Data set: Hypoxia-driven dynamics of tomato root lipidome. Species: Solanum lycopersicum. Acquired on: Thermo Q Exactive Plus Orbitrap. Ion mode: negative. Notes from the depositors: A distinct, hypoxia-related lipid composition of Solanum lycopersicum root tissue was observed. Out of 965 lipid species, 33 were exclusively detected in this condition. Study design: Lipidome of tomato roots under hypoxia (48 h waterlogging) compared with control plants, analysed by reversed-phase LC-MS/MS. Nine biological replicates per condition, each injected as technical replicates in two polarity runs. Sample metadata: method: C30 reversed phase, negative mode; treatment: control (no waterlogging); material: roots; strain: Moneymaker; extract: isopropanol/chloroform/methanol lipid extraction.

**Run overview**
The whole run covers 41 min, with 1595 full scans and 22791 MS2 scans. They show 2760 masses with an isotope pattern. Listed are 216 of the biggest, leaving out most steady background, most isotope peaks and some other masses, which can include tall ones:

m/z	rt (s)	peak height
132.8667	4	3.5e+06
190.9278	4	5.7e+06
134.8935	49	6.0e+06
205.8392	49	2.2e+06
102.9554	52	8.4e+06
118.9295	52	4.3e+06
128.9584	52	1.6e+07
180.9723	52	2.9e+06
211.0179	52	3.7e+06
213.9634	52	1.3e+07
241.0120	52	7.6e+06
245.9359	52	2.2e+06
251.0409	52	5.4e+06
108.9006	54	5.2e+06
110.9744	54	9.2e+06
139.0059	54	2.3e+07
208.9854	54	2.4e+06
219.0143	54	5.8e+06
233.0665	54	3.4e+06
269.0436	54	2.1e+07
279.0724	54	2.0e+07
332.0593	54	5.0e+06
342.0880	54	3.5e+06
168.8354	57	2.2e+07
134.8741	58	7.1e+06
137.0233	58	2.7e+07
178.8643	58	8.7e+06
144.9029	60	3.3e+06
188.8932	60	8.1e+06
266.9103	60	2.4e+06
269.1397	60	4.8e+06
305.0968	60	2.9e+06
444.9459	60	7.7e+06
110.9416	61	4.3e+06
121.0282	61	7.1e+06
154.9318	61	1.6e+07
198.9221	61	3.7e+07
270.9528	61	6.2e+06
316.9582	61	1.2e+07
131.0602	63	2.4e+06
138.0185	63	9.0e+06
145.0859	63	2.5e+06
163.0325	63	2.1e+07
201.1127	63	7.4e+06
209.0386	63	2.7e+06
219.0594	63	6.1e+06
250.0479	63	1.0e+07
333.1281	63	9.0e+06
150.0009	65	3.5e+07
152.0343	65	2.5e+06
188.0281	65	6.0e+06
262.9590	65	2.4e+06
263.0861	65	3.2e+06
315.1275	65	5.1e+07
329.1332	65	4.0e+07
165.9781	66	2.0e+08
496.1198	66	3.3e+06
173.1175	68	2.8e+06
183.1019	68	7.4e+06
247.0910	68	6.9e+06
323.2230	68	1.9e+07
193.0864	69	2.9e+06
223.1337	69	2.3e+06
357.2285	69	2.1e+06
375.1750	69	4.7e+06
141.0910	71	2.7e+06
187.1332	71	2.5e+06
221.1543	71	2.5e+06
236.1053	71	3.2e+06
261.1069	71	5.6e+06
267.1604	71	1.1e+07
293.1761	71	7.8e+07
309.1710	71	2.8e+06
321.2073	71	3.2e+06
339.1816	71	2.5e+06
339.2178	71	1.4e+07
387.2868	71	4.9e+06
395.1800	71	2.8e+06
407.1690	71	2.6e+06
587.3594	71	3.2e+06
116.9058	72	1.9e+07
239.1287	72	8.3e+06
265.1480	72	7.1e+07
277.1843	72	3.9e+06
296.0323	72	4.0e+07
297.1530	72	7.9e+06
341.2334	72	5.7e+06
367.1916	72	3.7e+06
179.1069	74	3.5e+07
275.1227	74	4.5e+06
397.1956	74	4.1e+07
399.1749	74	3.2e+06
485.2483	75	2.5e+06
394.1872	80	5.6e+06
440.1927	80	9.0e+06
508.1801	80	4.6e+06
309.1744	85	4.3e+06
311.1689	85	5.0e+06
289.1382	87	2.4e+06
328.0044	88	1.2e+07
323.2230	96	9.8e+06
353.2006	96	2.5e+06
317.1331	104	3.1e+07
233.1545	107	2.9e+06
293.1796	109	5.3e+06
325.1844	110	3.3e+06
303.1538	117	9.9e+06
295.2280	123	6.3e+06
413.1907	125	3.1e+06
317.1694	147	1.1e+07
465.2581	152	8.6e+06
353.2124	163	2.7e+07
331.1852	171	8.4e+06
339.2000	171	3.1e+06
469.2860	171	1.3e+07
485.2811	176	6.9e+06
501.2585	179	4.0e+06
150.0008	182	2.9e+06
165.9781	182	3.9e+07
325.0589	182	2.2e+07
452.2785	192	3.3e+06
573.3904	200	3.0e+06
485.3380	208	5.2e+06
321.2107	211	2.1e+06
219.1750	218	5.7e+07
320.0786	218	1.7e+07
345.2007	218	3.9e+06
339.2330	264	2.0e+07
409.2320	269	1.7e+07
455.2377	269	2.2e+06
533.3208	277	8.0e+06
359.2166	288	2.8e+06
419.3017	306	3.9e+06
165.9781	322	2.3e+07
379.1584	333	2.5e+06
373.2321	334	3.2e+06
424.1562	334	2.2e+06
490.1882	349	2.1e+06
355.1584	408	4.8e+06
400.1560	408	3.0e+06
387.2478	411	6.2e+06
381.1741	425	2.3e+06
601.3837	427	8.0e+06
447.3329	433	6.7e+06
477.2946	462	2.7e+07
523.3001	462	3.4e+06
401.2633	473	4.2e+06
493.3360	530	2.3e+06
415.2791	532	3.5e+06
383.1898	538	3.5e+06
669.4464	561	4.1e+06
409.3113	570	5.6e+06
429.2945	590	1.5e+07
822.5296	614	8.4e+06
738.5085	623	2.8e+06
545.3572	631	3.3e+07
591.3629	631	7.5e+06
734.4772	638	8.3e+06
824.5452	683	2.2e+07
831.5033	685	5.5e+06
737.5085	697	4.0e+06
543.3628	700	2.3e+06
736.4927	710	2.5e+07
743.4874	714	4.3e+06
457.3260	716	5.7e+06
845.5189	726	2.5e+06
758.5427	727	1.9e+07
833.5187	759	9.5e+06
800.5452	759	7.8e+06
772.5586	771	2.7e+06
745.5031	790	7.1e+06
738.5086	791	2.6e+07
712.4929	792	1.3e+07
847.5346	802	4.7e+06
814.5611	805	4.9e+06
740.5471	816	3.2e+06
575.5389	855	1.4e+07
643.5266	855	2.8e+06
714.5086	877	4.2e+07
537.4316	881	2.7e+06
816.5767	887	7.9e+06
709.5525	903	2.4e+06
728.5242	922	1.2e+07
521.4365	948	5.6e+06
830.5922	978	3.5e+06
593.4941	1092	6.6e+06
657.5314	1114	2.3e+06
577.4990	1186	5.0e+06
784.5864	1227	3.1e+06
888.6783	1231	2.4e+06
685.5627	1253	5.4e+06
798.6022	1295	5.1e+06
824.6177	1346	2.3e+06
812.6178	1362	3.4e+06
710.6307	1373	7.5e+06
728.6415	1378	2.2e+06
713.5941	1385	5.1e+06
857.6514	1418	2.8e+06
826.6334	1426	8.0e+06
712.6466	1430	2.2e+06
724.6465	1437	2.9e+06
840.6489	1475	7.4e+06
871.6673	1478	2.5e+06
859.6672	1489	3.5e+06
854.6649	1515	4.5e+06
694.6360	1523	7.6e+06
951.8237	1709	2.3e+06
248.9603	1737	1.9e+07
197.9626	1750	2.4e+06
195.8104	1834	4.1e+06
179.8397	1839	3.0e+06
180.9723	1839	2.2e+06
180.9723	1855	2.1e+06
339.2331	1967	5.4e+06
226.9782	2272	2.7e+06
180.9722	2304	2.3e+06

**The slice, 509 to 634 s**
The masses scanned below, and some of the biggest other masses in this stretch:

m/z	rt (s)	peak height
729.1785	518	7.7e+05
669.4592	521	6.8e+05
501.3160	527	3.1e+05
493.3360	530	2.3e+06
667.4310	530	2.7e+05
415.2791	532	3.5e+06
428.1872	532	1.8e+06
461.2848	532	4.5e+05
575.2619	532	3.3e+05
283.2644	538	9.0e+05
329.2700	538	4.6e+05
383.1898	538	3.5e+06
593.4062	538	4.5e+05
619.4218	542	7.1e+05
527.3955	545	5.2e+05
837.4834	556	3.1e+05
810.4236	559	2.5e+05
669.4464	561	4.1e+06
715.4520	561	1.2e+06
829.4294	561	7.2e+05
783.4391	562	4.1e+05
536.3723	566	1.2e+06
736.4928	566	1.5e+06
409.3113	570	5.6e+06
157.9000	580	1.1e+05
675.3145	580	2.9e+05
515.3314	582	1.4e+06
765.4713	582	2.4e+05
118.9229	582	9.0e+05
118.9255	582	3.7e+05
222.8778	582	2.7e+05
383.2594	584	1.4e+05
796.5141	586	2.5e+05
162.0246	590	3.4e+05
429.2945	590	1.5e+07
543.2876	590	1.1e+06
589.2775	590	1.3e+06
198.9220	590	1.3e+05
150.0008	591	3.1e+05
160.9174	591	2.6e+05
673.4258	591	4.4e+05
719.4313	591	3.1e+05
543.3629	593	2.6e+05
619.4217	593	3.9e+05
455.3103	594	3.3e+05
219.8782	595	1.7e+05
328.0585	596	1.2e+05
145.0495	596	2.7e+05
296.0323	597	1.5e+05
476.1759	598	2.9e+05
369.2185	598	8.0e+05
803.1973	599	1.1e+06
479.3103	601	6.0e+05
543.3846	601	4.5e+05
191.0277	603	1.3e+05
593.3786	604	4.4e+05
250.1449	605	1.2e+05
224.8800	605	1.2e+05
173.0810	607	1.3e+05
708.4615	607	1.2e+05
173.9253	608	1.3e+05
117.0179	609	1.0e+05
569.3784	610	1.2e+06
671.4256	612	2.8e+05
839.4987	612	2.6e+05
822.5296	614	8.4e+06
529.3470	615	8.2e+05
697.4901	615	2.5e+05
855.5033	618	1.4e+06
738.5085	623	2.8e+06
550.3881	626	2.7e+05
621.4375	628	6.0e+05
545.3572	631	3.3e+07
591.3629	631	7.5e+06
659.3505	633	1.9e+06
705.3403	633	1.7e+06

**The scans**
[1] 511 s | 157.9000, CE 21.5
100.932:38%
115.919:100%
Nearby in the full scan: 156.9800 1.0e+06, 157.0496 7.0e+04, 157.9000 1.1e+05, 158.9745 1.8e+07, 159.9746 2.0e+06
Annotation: Reads as inorganic or metal-containing ion. Confidence 0.80.

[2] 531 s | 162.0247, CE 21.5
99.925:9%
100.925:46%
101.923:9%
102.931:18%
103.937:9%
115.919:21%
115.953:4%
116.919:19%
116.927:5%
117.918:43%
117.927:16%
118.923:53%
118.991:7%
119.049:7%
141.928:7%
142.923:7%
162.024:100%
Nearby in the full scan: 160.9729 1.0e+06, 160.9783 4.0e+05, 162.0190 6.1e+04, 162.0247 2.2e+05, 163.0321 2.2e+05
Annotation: Reads as inorganic or metal-containing ion. Confidence 0.80.

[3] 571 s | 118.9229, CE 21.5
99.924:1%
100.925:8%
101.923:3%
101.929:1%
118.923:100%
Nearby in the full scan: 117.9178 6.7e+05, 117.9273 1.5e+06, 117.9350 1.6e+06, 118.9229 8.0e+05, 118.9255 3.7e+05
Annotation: Reads as inorganic or metal-containing ion. Confidence 0.80.

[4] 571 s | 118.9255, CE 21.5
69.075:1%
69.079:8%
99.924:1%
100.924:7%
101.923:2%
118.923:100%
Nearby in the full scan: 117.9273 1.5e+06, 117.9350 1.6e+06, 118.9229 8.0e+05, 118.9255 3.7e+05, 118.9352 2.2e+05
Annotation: Reads as inorganic or metal-containing ion. A better scan would help confirm this. Confidence 0.78.

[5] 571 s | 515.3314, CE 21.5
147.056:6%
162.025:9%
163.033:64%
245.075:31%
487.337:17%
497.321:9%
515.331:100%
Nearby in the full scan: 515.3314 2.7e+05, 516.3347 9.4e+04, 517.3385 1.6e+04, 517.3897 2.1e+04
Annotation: Mass differences fit H2O to 497.321, CO to 487.337. No confident formula. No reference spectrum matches.

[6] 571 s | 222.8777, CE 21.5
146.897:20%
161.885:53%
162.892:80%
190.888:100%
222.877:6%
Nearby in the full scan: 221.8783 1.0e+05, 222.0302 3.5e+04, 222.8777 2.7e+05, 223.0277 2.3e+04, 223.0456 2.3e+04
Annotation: Reads as inorganic or metal-containing ion. Confidence 0.80.

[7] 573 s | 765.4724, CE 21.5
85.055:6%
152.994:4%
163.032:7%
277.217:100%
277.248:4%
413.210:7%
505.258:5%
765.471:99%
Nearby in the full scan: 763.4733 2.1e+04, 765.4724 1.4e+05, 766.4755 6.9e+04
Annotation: C42H70O10P-; most likely C42H71O10P as [M-H]-. No structure assigned. Confidence 0.98. Class: Glycerophospholipids.
Assigned peaks:
765.471: precursor
505.258: C24H42O9P-
413.210: C21H34O6P-
277.217: C18H29O2-

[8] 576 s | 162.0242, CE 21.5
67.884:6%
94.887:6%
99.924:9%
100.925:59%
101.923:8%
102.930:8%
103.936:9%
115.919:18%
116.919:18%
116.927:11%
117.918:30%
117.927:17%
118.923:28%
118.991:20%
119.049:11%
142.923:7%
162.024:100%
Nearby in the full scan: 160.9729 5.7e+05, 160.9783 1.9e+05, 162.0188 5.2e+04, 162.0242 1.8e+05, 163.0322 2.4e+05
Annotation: Reads as inorganic or metal-containing ion. Confidence 0.80.

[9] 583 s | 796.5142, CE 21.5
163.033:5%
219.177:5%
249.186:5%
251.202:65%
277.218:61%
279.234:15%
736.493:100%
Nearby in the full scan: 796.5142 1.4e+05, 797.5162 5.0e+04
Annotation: [M+HCOO]- of PC 16:2_18:3, C42H74NO8P (rule-based lipid annotation).
Assigned peaks:
736.493: C41H71NO8P- (C2H4O2 lost)
279.234: C18H31O2-
277.218: C18H29O2-
251.202: C16H27O2-
249.186: C16H25O2-

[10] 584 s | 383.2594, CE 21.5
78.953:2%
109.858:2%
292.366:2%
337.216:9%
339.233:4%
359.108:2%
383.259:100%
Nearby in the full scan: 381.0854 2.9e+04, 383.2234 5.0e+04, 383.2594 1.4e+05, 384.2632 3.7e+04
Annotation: The ion is C25H35O3-. Confidence 0.92.
Assigned peaks:
383.259: precursor
339.233: C23H31O2- (C2H4O lost)
337.216: C23H29O2- (C2H6O lost)

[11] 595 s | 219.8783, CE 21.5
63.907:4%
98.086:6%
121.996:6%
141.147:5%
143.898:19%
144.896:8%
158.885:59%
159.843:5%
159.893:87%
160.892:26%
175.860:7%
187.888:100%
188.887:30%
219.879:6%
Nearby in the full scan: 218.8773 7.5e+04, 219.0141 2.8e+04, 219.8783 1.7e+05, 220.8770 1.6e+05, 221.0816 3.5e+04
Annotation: Reads as inorganic or metal-containing ion. Confidence 0.80.

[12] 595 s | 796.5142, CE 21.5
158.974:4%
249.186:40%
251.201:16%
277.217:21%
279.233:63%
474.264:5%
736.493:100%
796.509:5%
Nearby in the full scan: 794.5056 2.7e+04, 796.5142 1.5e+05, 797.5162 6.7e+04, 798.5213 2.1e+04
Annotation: Lipid: PC 34:5 (C42H74NO8P, [M+HCOO]-).
Assigned peaks:
796.509: precursor
736.493: C41H71NO8P- (C2H4O2 lost)
279.233: C18H31O2-
277.217: C18H29O2-
251.201: C16H27O2-
249.186: C16H25O2-

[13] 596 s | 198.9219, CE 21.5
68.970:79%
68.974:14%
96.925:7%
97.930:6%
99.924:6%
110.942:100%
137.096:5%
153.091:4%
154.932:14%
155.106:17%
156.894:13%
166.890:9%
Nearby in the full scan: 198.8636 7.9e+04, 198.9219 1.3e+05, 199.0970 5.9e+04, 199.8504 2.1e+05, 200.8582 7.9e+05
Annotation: Reads as inorganic or metal-containing ion. Confidence 0.80. The spectrum may be mixed.

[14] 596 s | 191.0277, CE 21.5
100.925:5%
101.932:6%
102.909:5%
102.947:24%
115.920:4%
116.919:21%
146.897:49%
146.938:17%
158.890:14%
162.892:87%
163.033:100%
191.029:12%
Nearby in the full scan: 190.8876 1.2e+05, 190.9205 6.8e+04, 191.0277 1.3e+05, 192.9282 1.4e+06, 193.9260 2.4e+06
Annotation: Reads as inorganic or metal-containing ion. Confidence 0.80. The spectrum may be mixed.

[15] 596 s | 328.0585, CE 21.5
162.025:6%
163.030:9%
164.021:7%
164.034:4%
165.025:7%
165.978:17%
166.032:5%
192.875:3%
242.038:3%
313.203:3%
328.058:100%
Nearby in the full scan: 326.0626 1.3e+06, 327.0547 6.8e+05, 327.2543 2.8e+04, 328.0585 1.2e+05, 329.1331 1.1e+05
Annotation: C16H14N3OS2-; most likely C16H15N3OS2 as [M-H]-. No structure assigned. Confidence 0.73.
Assigned peaks:
328.058: precursor
165.978: C7H4NS2- (C9H10N2O lost)
165.025: C8H7NOS-•

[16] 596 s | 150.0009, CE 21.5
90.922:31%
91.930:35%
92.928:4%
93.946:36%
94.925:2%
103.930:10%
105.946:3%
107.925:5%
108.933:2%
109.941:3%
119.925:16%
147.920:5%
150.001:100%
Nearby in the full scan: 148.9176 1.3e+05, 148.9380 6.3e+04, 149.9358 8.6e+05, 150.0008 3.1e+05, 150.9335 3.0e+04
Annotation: Reads as inorganic or metal-containing ion. Confidence 0.80. The spectrum may be mixed.

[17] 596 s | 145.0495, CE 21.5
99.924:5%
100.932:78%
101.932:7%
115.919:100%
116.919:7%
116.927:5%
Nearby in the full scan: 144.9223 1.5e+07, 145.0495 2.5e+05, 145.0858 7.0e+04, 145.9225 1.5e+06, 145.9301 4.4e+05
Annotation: Reads as inorganic or metal-containing ion. Confidence 0.80. The spectrum may be mixed.

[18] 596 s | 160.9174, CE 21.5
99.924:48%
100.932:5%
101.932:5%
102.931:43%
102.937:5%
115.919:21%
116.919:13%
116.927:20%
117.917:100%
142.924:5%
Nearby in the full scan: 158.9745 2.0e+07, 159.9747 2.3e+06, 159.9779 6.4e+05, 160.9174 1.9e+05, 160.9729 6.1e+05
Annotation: Reads as inorganic or metal-containing ion. Confidence 0.80. The spectrum may be mixed.

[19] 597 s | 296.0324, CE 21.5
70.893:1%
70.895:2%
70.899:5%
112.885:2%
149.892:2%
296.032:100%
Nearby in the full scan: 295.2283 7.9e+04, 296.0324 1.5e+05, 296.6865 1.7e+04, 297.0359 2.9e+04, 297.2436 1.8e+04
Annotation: Reads as inorganic or metal-containing ion. Confidence 0.65.

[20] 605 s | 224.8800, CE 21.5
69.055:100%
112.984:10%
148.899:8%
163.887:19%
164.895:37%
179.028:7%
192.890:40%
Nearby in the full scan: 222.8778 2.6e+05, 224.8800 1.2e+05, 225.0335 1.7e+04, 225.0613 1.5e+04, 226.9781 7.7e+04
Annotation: Reads as inorganic or metal-containing ion. A better scan would help confirm this. Confidence 0.78.

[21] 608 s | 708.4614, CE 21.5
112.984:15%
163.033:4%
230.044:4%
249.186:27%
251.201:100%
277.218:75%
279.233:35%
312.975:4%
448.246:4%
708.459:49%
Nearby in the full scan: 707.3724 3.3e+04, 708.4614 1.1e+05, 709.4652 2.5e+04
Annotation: phosphatidylethanolamine; PE 34:5; C39H68NO8P; [M-H]-.
Assigned peaks:
708.459: precursor
448.246: C21H39NO7P-
279.233: C18H31O2-
277.218: C18H29O2-
251.201: C16H27O2-
249.186: C16H25O2-
230.044: C5H13NO7P-

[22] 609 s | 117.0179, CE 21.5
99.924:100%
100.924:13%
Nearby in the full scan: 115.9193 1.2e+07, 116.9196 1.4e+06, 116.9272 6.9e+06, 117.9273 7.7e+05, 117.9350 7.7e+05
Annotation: Reads as inorganic or metal-containing ion. A better scan would help confirm this. Confidence 0.78. The spectrum may be mixed.

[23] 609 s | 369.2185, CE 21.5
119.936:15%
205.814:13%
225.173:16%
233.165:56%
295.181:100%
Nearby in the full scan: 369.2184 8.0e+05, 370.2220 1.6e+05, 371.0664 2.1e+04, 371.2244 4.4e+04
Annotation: Tentative composition C22H29N2O3-. Confidence 0.63.
Assigned peaks:
295.181: C19H23N2O- (C3H6O2 lost)
233.165: C14H21N2O- (C8H8O2 lost)

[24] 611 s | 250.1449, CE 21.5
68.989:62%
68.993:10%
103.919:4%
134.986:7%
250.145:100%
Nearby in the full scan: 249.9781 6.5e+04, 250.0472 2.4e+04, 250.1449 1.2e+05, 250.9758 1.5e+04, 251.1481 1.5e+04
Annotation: Reads as inorganic or metal-containing ion. A better scan would help confirm this. Confidence 0.78.

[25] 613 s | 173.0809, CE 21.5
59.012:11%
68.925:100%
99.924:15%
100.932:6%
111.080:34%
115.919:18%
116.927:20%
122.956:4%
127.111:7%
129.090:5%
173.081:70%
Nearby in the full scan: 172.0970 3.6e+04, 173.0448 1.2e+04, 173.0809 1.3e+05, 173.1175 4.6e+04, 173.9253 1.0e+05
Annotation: Reads as inorganic or metal-containing ion. A better scan would help confirm this. Confidence 0.78.

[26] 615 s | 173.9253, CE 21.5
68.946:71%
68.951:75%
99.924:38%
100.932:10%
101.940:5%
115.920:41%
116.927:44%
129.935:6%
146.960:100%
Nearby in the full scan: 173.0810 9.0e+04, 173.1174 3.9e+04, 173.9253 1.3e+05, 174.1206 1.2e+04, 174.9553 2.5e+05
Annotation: Reads as inorganic or metal-containing ion. Confidence 0.80.

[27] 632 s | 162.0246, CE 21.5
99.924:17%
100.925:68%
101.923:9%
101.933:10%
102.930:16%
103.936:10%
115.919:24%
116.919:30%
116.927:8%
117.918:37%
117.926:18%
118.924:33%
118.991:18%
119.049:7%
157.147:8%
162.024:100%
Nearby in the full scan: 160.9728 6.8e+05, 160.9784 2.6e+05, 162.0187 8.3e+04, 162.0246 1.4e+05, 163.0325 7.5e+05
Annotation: Reads as inorganic or metal-containing ion. Confidence 0.80. The spectrum may be mixed.

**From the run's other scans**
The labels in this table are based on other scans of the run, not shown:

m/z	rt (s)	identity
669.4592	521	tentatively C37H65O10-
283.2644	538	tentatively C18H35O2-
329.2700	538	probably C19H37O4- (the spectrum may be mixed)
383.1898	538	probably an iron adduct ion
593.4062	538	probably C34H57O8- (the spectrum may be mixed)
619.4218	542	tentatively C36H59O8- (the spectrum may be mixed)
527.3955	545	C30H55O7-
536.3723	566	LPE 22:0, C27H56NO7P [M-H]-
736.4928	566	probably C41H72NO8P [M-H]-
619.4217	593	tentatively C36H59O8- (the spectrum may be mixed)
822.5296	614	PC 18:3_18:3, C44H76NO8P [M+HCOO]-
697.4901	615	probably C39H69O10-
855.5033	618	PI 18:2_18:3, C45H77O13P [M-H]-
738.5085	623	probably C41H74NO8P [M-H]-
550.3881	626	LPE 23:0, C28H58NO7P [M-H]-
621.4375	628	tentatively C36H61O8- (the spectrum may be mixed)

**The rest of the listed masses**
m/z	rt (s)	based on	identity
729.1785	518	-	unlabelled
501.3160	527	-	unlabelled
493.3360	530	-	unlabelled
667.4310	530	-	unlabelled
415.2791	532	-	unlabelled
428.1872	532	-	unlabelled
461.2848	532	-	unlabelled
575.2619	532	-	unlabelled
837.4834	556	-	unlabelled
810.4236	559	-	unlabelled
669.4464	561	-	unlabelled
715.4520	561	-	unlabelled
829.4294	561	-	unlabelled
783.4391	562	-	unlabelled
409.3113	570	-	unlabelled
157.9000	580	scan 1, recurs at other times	probably an inorganic or metal-containing ion (perhaps background, or a peak's tail)
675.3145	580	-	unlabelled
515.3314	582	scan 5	unlabelled
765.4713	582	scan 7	probably C42H71O10P [M-H]-
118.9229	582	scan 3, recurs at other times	probably an inorganic or metal-containing ion (perhaps background, or a peak's tail)
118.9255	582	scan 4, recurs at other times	probably an inorganic or metal-containing ion (perhaps background, or a peak's tail)
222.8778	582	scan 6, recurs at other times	probably an inorganic or metal-containing ion (perhaps background, or a peak's tail)
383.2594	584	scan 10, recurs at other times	C25H35O3- (perhaps background, or a peak's tail)
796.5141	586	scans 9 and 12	PC 16:2_18:3, C42H74NO8P [M+HCOO]-
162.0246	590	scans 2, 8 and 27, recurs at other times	probably an inorganic or metal-containing ion (perhaps background, or a peak's tail)
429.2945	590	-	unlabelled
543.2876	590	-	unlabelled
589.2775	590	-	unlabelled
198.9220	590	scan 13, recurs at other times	probably an inorganic or metal-containing ion (perhaps background, or a peak's tail)
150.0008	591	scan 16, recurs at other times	probably an inorganic or metal-containing ion (perhaps background, or a peak's tail)
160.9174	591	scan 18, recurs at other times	probably an inorganic or metal-containing ion (perhaps background, or a peak's tail)
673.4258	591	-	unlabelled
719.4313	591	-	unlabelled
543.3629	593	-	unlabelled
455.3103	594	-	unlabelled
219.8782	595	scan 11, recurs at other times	probably an inorganic or metal-containing ion (perhaps background, or a peak's tail)
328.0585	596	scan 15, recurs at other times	probably C16H15N3OS2 [M-H]- (perhaps background, or a peak's tail)
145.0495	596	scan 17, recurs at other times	probably an inorganic or metal-containing ion (perhaps background, or a peak's tail)
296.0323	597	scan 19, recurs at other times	probably an inorganic or metal-containing ion (perhaps background, or a peak's tail)
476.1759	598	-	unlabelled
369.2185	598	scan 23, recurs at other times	tentatively C22H29N2O3- (perhaps background, or a peak's tail)
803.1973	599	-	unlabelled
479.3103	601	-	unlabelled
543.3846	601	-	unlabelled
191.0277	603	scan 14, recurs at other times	probably an inorganic or metal-containing ion (perhaps background, or a peak's tail)
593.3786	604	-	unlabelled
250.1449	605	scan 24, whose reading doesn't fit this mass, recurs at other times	unlabelled (perhaps background, or a peak's tail)
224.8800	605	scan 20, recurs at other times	probably an inorganic or metal-containing ion (perhaps background, or a peak's tail)
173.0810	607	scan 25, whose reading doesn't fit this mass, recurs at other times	unlabelled (perhaps background, or a peak's tail)
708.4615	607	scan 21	PE 34:5, C39H68NO8P [M-H]-
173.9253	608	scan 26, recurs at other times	probably an inorganic or metal-containing ion (perhaps background, or a peak's tail)
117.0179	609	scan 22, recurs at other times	probably an inorganic or metal-containing ion (perhaps background, or a peak's tail)
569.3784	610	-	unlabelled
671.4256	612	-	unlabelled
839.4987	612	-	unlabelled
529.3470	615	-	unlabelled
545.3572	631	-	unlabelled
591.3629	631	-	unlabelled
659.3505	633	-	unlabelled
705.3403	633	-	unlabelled